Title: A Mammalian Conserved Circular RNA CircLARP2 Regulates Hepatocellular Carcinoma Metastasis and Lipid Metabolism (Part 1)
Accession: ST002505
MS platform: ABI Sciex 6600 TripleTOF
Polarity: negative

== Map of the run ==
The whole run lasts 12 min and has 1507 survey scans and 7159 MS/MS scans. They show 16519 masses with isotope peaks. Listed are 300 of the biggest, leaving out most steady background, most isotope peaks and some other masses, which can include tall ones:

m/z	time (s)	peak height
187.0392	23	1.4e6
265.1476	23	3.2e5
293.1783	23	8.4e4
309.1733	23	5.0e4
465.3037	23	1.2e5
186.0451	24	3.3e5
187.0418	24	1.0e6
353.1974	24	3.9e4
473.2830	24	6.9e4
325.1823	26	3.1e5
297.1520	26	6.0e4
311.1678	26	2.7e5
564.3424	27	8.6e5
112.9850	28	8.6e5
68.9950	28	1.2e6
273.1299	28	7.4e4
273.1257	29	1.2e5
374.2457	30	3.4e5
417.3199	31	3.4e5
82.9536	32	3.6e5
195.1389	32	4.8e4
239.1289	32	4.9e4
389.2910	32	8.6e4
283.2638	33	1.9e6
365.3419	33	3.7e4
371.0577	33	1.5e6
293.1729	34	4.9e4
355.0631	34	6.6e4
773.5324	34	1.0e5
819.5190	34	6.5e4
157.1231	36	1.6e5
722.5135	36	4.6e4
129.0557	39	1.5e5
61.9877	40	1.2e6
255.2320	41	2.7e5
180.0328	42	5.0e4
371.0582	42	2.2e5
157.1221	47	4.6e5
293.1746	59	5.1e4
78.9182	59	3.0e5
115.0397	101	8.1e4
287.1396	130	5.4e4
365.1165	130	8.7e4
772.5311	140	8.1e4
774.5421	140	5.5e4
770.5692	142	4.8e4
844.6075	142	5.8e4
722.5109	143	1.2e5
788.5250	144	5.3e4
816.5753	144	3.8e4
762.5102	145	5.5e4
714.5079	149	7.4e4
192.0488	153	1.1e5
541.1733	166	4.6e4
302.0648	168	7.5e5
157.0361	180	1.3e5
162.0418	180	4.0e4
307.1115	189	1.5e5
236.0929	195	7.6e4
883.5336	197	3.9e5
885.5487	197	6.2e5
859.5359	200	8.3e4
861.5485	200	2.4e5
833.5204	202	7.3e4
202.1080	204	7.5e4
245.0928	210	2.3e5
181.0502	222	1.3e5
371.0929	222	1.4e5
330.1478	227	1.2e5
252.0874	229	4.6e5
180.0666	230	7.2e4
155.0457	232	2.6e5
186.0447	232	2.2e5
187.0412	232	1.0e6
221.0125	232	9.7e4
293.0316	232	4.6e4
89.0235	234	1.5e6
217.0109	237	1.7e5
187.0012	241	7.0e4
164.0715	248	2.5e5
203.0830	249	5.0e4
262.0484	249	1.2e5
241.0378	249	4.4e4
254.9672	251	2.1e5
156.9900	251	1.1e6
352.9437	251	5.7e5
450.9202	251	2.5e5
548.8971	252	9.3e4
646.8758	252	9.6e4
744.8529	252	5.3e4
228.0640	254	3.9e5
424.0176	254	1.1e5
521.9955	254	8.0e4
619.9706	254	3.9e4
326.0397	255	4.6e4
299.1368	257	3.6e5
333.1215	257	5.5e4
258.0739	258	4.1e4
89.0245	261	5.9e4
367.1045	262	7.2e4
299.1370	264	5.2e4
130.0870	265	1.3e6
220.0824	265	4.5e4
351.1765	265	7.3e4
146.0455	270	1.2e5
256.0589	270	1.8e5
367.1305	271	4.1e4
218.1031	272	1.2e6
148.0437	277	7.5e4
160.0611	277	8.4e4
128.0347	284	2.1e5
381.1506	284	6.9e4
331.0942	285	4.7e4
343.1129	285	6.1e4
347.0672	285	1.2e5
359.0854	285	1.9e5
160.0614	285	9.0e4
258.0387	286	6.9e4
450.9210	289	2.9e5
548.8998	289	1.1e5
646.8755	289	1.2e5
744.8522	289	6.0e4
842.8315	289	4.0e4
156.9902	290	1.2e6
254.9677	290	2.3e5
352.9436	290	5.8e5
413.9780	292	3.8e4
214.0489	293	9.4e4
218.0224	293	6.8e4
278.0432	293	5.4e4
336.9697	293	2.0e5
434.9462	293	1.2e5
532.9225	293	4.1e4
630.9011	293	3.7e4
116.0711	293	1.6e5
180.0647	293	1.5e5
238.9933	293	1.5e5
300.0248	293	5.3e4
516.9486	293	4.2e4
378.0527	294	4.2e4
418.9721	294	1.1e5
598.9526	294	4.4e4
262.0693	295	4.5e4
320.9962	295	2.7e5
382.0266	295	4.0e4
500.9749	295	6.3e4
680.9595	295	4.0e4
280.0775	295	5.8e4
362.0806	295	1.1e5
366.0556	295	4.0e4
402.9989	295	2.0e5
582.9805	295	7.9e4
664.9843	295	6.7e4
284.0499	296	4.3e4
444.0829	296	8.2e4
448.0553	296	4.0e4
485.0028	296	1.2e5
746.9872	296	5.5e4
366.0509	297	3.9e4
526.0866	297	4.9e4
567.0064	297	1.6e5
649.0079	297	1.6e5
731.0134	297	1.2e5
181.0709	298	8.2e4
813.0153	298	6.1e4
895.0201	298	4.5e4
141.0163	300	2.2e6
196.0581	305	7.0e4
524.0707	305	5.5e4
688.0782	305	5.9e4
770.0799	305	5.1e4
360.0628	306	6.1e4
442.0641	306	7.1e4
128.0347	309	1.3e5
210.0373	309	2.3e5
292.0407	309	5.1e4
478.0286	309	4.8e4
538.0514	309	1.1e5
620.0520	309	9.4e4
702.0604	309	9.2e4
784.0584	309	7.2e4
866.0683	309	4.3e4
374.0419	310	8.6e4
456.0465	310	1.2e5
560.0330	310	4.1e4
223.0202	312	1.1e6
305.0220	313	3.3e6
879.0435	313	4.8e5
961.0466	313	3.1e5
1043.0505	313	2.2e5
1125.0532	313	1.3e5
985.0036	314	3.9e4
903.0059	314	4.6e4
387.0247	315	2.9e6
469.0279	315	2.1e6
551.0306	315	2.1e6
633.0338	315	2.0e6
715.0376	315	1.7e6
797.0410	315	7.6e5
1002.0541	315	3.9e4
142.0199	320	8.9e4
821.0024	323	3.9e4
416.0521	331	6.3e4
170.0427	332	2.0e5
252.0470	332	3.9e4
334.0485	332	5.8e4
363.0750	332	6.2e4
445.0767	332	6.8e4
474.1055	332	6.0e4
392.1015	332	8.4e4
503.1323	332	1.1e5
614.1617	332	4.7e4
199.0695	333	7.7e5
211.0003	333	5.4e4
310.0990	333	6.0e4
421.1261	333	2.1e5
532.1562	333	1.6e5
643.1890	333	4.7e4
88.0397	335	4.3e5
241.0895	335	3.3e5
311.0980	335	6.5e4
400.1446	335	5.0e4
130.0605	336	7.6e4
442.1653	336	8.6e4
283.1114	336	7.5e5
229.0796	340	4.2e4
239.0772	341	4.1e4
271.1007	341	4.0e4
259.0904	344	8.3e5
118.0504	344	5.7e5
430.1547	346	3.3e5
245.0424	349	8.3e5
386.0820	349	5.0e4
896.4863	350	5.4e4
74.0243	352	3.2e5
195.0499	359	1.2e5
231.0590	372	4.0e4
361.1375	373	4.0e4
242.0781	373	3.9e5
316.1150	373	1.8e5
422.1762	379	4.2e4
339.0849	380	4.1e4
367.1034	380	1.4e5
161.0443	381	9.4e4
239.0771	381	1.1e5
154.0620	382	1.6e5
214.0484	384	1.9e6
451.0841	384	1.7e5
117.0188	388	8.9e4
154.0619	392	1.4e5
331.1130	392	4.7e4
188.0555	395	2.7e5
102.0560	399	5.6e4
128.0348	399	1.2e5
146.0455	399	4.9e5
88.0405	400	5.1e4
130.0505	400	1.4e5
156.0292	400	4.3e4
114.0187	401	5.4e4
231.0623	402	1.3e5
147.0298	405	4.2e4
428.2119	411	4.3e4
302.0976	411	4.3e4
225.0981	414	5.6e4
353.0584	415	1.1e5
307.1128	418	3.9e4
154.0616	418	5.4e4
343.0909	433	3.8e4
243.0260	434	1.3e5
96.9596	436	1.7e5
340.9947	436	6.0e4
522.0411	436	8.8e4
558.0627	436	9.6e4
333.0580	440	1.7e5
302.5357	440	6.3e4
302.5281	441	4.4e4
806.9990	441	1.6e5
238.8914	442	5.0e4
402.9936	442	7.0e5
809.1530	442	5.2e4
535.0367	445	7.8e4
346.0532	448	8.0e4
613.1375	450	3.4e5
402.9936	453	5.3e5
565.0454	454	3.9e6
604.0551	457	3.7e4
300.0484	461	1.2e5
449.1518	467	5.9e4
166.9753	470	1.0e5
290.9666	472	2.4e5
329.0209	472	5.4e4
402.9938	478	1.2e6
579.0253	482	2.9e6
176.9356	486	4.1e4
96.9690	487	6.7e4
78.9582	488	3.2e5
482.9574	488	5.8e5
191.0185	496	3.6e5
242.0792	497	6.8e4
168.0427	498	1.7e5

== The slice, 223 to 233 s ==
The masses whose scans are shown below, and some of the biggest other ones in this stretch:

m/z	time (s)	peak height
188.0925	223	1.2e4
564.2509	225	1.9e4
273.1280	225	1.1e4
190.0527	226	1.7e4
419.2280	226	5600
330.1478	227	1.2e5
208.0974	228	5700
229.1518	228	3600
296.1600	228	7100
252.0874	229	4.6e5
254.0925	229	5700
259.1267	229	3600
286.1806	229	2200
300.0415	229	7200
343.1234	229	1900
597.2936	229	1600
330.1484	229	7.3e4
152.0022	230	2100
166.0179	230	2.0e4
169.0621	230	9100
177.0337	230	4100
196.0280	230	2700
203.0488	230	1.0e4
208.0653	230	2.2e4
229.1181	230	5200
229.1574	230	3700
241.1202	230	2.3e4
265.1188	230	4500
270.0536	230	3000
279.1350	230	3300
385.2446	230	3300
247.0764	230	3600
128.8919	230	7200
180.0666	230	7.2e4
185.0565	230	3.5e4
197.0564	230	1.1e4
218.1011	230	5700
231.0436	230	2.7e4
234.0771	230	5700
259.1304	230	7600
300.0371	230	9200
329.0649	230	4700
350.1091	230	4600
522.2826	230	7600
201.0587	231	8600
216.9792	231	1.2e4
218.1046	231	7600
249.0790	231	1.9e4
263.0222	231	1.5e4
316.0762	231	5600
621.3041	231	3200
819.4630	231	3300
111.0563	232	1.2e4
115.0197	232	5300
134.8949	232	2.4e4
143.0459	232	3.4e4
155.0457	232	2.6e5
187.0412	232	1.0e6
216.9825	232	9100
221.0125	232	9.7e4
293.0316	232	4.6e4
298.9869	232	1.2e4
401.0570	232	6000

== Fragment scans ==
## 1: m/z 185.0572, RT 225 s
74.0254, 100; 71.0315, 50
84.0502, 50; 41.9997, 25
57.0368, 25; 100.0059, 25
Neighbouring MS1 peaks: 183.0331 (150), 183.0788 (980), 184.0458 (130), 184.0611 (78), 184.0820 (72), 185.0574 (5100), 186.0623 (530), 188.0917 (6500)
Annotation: Likely formula C7H10N2O4 ([M-H]-, ion C7H9N2O4-). Class: Carboxylic acids and derivatives.
Assigned peaks: m/z 41.9997 CNO- (C6H9NO3 lost); m/z 74.0254 C2H4NO2- (C5H5NO2 lost)

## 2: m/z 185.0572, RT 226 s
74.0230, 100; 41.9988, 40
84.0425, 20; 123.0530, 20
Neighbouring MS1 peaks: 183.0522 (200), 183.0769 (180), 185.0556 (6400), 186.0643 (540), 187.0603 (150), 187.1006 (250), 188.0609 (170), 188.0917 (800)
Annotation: Likely formula C7H10N2O4 ([M-H]-, ion C7H9N2O4-). Class: Carboxylic acids and derivatives. A better scan would help confirm this.
Assigned peaks: m/z 41.9988 CNO- (C6H9NO3 lost); m/z 74.0230 C2H4NO2- (C5H5NO2 lost)

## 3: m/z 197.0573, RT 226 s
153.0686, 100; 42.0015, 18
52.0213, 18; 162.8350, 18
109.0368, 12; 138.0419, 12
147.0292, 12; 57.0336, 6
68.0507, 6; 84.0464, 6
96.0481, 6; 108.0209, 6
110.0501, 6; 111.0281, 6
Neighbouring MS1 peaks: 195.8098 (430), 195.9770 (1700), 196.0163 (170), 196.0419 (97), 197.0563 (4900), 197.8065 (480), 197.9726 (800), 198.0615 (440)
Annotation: Tentative composition C8H9N2O4-. A better scan would help confirm this.

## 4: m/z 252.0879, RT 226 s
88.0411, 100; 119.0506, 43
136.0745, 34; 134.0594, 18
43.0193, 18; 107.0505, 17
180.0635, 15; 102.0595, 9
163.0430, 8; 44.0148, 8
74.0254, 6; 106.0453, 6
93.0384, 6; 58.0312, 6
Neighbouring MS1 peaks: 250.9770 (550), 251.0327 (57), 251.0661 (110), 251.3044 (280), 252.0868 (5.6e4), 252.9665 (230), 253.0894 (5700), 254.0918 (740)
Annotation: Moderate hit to N-Lactoyl-tyrosine (N-Lac-Tyr), O=C(O)C(Cc1ccc(O)cc1)N=C(O)C(C)O; C12H15NO5 as [M-H]-. The formula is firmer than the structure. (Carboxylic acids and derivatives).
Assigned peaks: m/z 74.0254 C2H4NO2- (C10H10O3 lost); m/z 88.0411 C3H6NO2- (C9H8O3 lost); m/z 107.0505 C7H7O- (C5H7NO4 lost); m/z 119.0506 C8H7O- (C4H7NO4 lost); m/z 134.0594 C8H8NO- (C4H6O4 lost)

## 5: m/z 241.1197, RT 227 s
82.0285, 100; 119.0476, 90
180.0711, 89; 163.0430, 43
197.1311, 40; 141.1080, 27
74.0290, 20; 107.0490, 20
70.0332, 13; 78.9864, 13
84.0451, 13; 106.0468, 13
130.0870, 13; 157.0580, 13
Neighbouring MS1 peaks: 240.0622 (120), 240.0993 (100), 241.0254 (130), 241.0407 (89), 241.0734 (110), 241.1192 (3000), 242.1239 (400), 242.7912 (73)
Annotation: Likely formula C11H18N2O4 ([M-H]-, ion C11H17N2O4-).

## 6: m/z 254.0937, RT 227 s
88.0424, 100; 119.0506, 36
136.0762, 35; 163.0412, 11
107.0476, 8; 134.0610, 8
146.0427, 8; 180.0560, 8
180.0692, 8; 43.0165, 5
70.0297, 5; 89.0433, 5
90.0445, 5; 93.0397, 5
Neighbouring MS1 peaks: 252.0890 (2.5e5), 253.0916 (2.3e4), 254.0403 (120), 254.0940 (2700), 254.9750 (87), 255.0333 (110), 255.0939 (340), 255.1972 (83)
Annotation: Tentative composition C12H14NO5-. The selected precursor is its M+2 isotope peak.

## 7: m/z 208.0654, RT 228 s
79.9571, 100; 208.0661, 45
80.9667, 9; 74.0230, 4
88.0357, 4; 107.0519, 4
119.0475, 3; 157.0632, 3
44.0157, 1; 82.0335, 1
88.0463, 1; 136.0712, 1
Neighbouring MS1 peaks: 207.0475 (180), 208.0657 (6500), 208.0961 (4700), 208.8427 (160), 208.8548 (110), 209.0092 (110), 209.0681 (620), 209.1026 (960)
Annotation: [M-H]- of C7H15NO4S; a weak lead is 3[N-Morpholino]propane sulfonic acid, O=S(=O)(O)CCCN1CCOCC1 or something close to it.
Assigned peaks: m/z 74.0230 C2H4NO2- (C5H10O2S lost); m/z 107.0519 C4H11OS- (C3H3NO3 lost); m/z 208.0661 C7H14NO4S- precursor
Ranked candidates for C7H15NO4S [M-H]-: 3[N-Morpholino]propane sulfonic acid, O=S(=O)(O)CCCN1CCOCC1: 0.34; none of these: 0.66

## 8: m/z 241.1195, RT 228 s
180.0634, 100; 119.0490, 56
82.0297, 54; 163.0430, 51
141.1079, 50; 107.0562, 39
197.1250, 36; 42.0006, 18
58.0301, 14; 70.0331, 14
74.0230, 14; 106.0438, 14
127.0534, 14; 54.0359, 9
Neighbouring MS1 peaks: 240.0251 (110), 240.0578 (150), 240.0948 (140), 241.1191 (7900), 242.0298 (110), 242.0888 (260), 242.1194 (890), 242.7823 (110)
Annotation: Likely formula C11H18N2O4 ([M-H]-, ion C11H17N2O4-). Some main peaks are unassigned, so the spectrum may be mixed.

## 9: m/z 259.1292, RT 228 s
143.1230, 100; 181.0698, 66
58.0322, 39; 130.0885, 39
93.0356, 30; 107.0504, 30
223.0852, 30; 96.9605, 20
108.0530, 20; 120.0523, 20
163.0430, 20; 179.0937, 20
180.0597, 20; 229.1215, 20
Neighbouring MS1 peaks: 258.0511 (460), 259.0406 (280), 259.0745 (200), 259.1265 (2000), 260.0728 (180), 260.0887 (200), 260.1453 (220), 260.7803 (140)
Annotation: Likely formula C11H20N2O5 ([M-H]-, ion C11H19N2O5-). Some main peaks are unassigned, so the spectrum may be mixed.

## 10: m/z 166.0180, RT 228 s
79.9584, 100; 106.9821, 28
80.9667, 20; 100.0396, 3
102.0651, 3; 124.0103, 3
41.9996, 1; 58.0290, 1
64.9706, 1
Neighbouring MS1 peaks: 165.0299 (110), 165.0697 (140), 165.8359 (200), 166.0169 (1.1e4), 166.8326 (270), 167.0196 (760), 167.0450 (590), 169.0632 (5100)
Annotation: Reads as inorganic or metal-containing ion.

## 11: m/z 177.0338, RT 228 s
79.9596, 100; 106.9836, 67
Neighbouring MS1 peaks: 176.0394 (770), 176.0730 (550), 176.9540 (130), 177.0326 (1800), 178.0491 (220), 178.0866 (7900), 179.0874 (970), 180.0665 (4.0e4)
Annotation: Composition C5H9N2O3S-; not identified further. A better scan would help confirm this. Some main peaks are unassigned, so the spectrum may be mixed.

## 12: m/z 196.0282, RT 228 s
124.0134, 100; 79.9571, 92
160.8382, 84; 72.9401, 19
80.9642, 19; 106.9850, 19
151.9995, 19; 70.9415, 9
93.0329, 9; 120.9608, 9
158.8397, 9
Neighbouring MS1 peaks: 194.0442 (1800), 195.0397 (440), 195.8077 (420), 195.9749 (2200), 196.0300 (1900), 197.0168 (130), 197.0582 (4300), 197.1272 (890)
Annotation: Composition C5H10NO5S-; not identified further. A better scan would help confirm this. Some main peaks are unassigned, so the spectrum may be mixed. The spectrum may be mixed.

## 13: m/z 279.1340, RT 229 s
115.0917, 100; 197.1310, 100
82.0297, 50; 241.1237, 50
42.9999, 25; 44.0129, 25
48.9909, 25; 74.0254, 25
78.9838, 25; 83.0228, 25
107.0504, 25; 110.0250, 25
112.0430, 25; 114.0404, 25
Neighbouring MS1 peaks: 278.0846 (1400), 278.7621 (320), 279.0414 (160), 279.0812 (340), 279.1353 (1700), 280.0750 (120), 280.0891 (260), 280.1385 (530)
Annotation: Composition C14H19N2O4-; not identified further. A better scan would help confirm this.

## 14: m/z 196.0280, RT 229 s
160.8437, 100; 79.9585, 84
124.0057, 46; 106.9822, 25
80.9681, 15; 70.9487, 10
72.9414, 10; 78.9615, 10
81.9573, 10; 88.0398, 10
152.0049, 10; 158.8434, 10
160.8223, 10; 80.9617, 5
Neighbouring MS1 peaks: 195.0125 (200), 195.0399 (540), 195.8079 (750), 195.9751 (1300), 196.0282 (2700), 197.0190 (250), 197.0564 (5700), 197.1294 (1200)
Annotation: Likely formula C5H11NO5S ([M-H]-, ion C5H10NO5S-). Class: Organic sulfonic acids and derivatives. A better scan would help confirm this.
Assigned peaks: m/z 88.0398 C3H6NO2- (C2H4O3S lost); m/z 124.0057 C2H6NO3S- (C3H4O2 lost)
Ranked candidates for C5H11NO5S [M-H]-: 2-(2-hydroxypropanoylamino)ethanesulfonic acid, CC(O)C(=O)NCCS(=O)(=O)O (in silico): 0.21; none of these: 0.79

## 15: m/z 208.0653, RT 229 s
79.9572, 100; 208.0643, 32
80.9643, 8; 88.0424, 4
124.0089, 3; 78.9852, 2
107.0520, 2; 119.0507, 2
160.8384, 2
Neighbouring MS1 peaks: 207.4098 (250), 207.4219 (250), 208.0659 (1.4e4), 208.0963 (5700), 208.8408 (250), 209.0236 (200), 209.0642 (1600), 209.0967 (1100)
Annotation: Likely formula C7H15NO4S ([M-H]-, ion C7H14NO4S-).
Assigned peaks: m/z 80.9643 HO3S- (C7H13NO lost); m/z 208.0643 C7H14NO4S- precursor

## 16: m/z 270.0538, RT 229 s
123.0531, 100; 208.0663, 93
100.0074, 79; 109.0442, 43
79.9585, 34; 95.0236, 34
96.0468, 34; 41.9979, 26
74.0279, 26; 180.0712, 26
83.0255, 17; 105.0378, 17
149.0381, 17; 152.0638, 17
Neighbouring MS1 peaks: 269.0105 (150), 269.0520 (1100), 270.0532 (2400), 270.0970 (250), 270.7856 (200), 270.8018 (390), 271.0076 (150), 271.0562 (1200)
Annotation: Low-mass fragments fit 83.0255 C3H3N2O-.

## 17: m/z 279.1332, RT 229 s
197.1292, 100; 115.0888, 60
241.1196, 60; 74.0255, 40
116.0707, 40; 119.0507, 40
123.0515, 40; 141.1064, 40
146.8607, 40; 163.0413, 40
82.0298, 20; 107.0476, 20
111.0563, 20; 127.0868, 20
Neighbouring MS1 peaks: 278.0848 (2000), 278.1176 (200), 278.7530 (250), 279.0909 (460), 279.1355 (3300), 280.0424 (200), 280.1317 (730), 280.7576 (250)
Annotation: [M-H]- of C14H20N2O4; a weak lead is Val-Tyr, CC(C)C(N)C(=O)NC(Cc1ccc(O)cc1)C(=O)O or something close to it.
Assigned peaks: m/z 74.0255 C2H4NO2-; m/z 82.0298 C4H4NO- (C10H15NO3 lost); m/z 111.0563 C5H7N2O- (C9H12O3 lost); m/z 116.0707 C5H10NO2- (C9H9NO2 lost); m/z 119.0507 C8H7O- (C6H12N2O3 lost); m/z 127.0868 C6H11N2O- (C8H8O3 lost); m/z 197.1292 C10H17N2O2- (C4H2O2 lost); m/z 241.1196 C11H17N2O4- (C3H2 lost)
Ranked candidates for C14H20N2O4 [M-H]-: Val-Tyr, CC(C)C(N)C(=O)NC(Cc1ccc(O)cc1)C(=O)O: 0.30; 2-(5-aminopentanoylamino)-3-(4-hydroxyphenyl)propanoic acid, NCCCCC(=O)NC(Cc1ccc(O)cc1)C(=O)O: 0.07; none of these: 0.63

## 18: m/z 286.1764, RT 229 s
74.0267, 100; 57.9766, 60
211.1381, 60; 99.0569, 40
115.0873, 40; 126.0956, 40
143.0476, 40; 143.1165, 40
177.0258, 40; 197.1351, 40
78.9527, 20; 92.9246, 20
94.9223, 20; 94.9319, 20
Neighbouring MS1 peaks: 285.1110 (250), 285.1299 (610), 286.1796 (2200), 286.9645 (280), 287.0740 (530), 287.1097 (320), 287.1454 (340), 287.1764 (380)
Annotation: Tentative composition C13H24N3O4-. This spectrum alone may not be enough to confirm it. Some main peaks are unassigned, so the spectrum may be mixed.

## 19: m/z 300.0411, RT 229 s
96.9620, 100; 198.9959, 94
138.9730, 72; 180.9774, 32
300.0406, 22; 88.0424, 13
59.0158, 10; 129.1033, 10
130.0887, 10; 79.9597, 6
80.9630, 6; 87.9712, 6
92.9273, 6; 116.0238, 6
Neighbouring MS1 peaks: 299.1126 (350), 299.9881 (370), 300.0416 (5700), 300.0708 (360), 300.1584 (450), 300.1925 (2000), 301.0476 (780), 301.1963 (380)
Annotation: Likely formula C8H15NO9S ([M-H]-, ion C8H14NO9S-).
Ranked candidates for C8H15NO9S [M-H]-: N-Acetylglucosamine 6-sulfate, CC(=O)NC1C(O)OC(COS(=O)(=O)O)C(O)C1O: 0.33; N-acetyl-d-galactosamine 4-sulfate, CC(=O)NC(C=O)C(O)C(OS(=O)(=O)O)C(O)CO: 0.17; CC(=O)NC1C(O)OC(CO)C(OS(=O)(=O)O)C1O: 0.05; CC(=O)NC(C=O)C(OS(=O)(=O)O)C(O)C(O)CO: 0.04; N-Acetylgalactosamine 6-sulfate, CC(=O)NC(C=O)C(O)C(O)C(O)COS(=O)(=O)O: 0.04; none of these: 0.37

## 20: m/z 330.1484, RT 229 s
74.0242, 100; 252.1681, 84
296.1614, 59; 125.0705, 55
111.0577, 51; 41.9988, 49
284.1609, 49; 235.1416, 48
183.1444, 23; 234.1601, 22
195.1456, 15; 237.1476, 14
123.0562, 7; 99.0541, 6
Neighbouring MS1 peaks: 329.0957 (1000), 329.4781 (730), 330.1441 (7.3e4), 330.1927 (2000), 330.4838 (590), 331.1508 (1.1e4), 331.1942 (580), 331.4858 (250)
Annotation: Likely formula C14H25N3O4S ([M-H]-, ion C14H24N3O4S-).
Assigned peaks: m/z 41.9988 CNO-; m/z 74.0242 C2H4NO2-; m/z 123.0562 C6H7N2O-; m/z 125.0705 C6H9N2O-; m/z 234.1601 C13H20N3O- (CH4O3S lost); m/z 284.1609 C13H22N3O4- (CH2S lost); m/z 296.1614 C14H22N3O4- (H2S lost)

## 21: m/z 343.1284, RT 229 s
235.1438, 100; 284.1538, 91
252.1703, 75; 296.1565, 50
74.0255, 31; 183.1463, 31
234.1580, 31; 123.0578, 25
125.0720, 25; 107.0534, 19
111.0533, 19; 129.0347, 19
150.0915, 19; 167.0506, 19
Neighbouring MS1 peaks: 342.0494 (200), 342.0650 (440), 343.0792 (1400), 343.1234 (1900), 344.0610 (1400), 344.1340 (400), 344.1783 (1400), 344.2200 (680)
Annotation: Composition C18H19N2O5-; not identified further. A better scan would help confirm this. Some main peaks are unassigned, so the spectrum may be mixed.

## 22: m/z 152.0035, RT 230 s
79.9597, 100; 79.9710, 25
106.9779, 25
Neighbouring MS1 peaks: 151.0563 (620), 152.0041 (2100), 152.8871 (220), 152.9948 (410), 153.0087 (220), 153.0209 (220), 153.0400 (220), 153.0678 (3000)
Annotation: Reads as inorganic or metal-containing ion.

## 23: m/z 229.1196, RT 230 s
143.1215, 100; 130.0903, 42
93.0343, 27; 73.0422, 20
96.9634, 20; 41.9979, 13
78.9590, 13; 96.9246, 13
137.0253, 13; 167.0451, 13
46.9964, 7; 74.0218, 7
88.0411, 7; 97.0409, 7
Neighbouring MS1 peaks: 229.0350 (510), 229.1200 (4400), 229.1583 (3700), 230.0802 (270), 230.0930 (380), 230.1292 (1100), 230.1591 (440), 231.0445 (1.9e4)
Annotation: Likely formula C10H18N2O4 ([M-H]-, ion C10H17N2O4-). Some main peaks are unassigned, so the spectrum may be mixed. The spectrum may be mixed.

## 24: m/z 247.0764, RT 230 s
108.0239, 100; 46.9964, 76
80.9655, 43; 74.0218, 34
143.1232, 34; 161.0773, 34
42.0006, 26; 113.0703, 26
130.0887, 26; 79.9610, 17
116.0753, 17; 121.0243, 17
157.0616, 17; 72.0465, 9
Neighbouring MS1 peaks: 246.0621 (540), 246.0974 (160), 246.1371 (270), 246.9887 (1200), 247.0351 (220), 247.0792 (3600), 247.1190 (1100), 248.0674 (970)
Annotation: Neutral losses: C3H2O3 to 161.0773. Low-mass fragments fit 72.0465 C3H6NO-.

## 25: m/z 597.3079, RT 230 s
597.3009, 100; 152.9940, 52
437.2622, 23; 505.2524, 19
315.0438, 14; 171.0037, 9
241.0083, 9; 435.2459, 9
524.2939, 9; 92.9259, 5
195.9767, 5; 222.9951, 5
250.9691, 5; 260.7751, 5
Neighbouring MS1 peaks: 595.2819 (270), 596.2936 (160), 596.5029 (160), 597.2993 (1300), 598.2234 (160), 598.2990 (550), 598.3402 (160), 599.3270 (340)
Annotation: A weak lead: LPI 18:1, C27H51O12P, [M-H]-. A better scan would help confirm this.
Assigned peaks: m/z 152.9940 C3H6O5P-; m/z 435.2459 C21H40O7P- (C6H10O5 lost); m/z 437.2622 C21H42O7P- (C6H8O5 lost); m/z 505.2524 C24H42O9P- (C3H8O3 lost); m/z 597.3009 C27H50O12P- precursor

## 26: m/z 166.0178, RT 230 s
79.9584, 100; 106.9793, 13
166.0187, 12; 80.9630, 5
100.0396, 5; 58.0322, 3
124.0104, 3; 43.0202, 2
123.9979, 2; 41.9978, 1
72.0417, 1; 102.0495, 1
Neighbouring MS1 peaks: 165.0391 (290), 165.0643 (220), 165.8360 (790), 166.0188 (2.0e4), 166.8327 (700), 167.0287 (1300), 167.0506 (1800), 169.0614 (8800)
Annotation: Reads as inorganic or metal-containing ion.

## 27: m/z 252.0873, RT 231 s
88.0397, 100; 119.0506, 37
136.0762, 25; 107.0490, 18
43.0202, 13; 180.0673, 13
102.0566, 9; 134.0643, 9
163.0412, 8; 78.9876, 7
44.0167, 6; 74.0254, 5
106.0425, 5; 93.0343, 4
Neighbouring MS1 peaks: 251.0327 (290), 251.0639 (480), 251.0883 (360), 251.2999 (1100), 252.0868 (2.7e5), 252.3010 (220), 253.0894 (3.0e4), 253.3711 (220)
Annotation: Neutral formula C12H15NO5 ([M-H]-); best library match N-Lactoyl-tyrosine (N-Lac-Tyr), SMILES CC(O)C(O)=NC(Cc1ccc(O)cc1)C(=O)O.
Assigned peaks: m/z 74.0254 C2H4NO2- glycinate; m/z 88.0397 C3H6NO2- (C9H8O3 lost); m/z 93.0343 C6H5O- (*c1ccc(O)cc1); m/z 102.0566 C4H8NO2- (C8H6O3 lost); m/z 107.0490 C7H7O- (*Cc1ccc(O)cc1); m/z 119.0506 C8H7O- (C4H7NO4 lost); m/z 136.0762 C8H10NO- (C4H4O4 lost); m/z 180.0673 C9H10NO3- (C3H4O2 lost)

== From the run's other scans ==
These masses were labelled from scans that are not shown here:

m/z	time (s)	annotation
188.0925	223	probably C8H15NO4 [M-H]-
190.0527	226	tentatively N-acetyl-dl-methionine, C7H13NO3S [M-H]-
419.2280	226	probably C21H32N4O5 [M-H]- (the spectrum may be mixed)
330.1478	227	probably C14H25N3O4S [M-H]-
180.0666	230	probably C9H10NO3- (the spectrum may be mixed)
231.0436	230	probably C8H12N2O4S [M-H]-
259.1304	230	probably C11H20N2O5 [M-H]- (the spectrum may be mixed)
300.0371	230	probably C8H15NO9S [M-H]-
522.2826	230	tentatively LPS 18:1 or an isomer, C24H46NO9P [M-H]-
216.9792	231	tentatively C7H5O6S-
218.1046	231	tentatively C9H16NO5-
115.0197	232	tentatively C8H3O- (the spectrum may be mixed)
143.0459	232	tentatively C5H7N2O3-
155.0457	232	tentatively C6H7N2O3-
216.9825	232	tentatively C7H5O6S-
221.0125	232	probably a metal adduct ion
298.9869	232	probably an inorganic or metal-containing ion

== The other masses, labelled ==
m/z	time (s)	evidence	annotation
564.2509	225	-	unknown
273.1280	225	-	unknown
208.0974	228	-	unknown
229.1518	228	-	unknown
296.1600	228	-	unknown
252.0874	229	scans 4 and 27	putatively N-Lactoyl-tyrosine (N-Lac-Tyr), C12H15NO5 [M-H]-
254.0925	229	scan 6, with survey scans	probably an isotope peak of 252.0874
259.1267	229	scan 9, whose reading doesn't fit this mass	unknown
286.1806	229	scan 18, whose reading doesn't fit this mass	unknown
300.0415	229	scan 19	probably C8H15NO9S [M-H]-
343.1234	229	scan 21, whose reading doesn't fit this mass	unknown
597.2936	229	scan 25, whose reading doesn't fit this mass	unknown
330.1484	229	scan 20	probably C14H25N3O4S [M-H]-
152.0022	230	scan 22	probably an inorganic or metal-containing ion
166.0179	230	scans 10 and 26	probably an inorganic or metal-containing ion
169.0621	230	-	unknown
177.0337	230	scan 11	probably C5H9N2O3S- (the spectrum may be mixed)
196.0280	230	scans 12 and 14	probably C5H11NO5S [M-H]-
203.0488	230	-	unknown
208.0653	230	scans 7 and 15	tentatively 3[N-Morpholino]propane sulfonic acid or an isomer, C7H15NO4S [M-H]-, usually a lab contaminant
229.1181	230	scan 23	probably C10H18N2O4 [M-H]- (the spectrum may be mixed)
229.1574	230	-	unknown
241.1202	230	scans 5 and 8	probably C11H18N2O4 [M-H]-
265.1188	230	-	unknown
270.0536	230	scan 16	unknown
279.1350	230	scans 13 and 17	tentatively Val-Tyr or an isomer, C14H20N2O4 [M-H]-
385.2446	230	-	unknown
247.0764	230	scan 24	unknown
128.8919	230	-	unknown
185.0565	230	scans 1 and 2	probably C7H10N2O4 [M-H]-
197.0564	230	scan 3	tentatively C8H9N2O4-
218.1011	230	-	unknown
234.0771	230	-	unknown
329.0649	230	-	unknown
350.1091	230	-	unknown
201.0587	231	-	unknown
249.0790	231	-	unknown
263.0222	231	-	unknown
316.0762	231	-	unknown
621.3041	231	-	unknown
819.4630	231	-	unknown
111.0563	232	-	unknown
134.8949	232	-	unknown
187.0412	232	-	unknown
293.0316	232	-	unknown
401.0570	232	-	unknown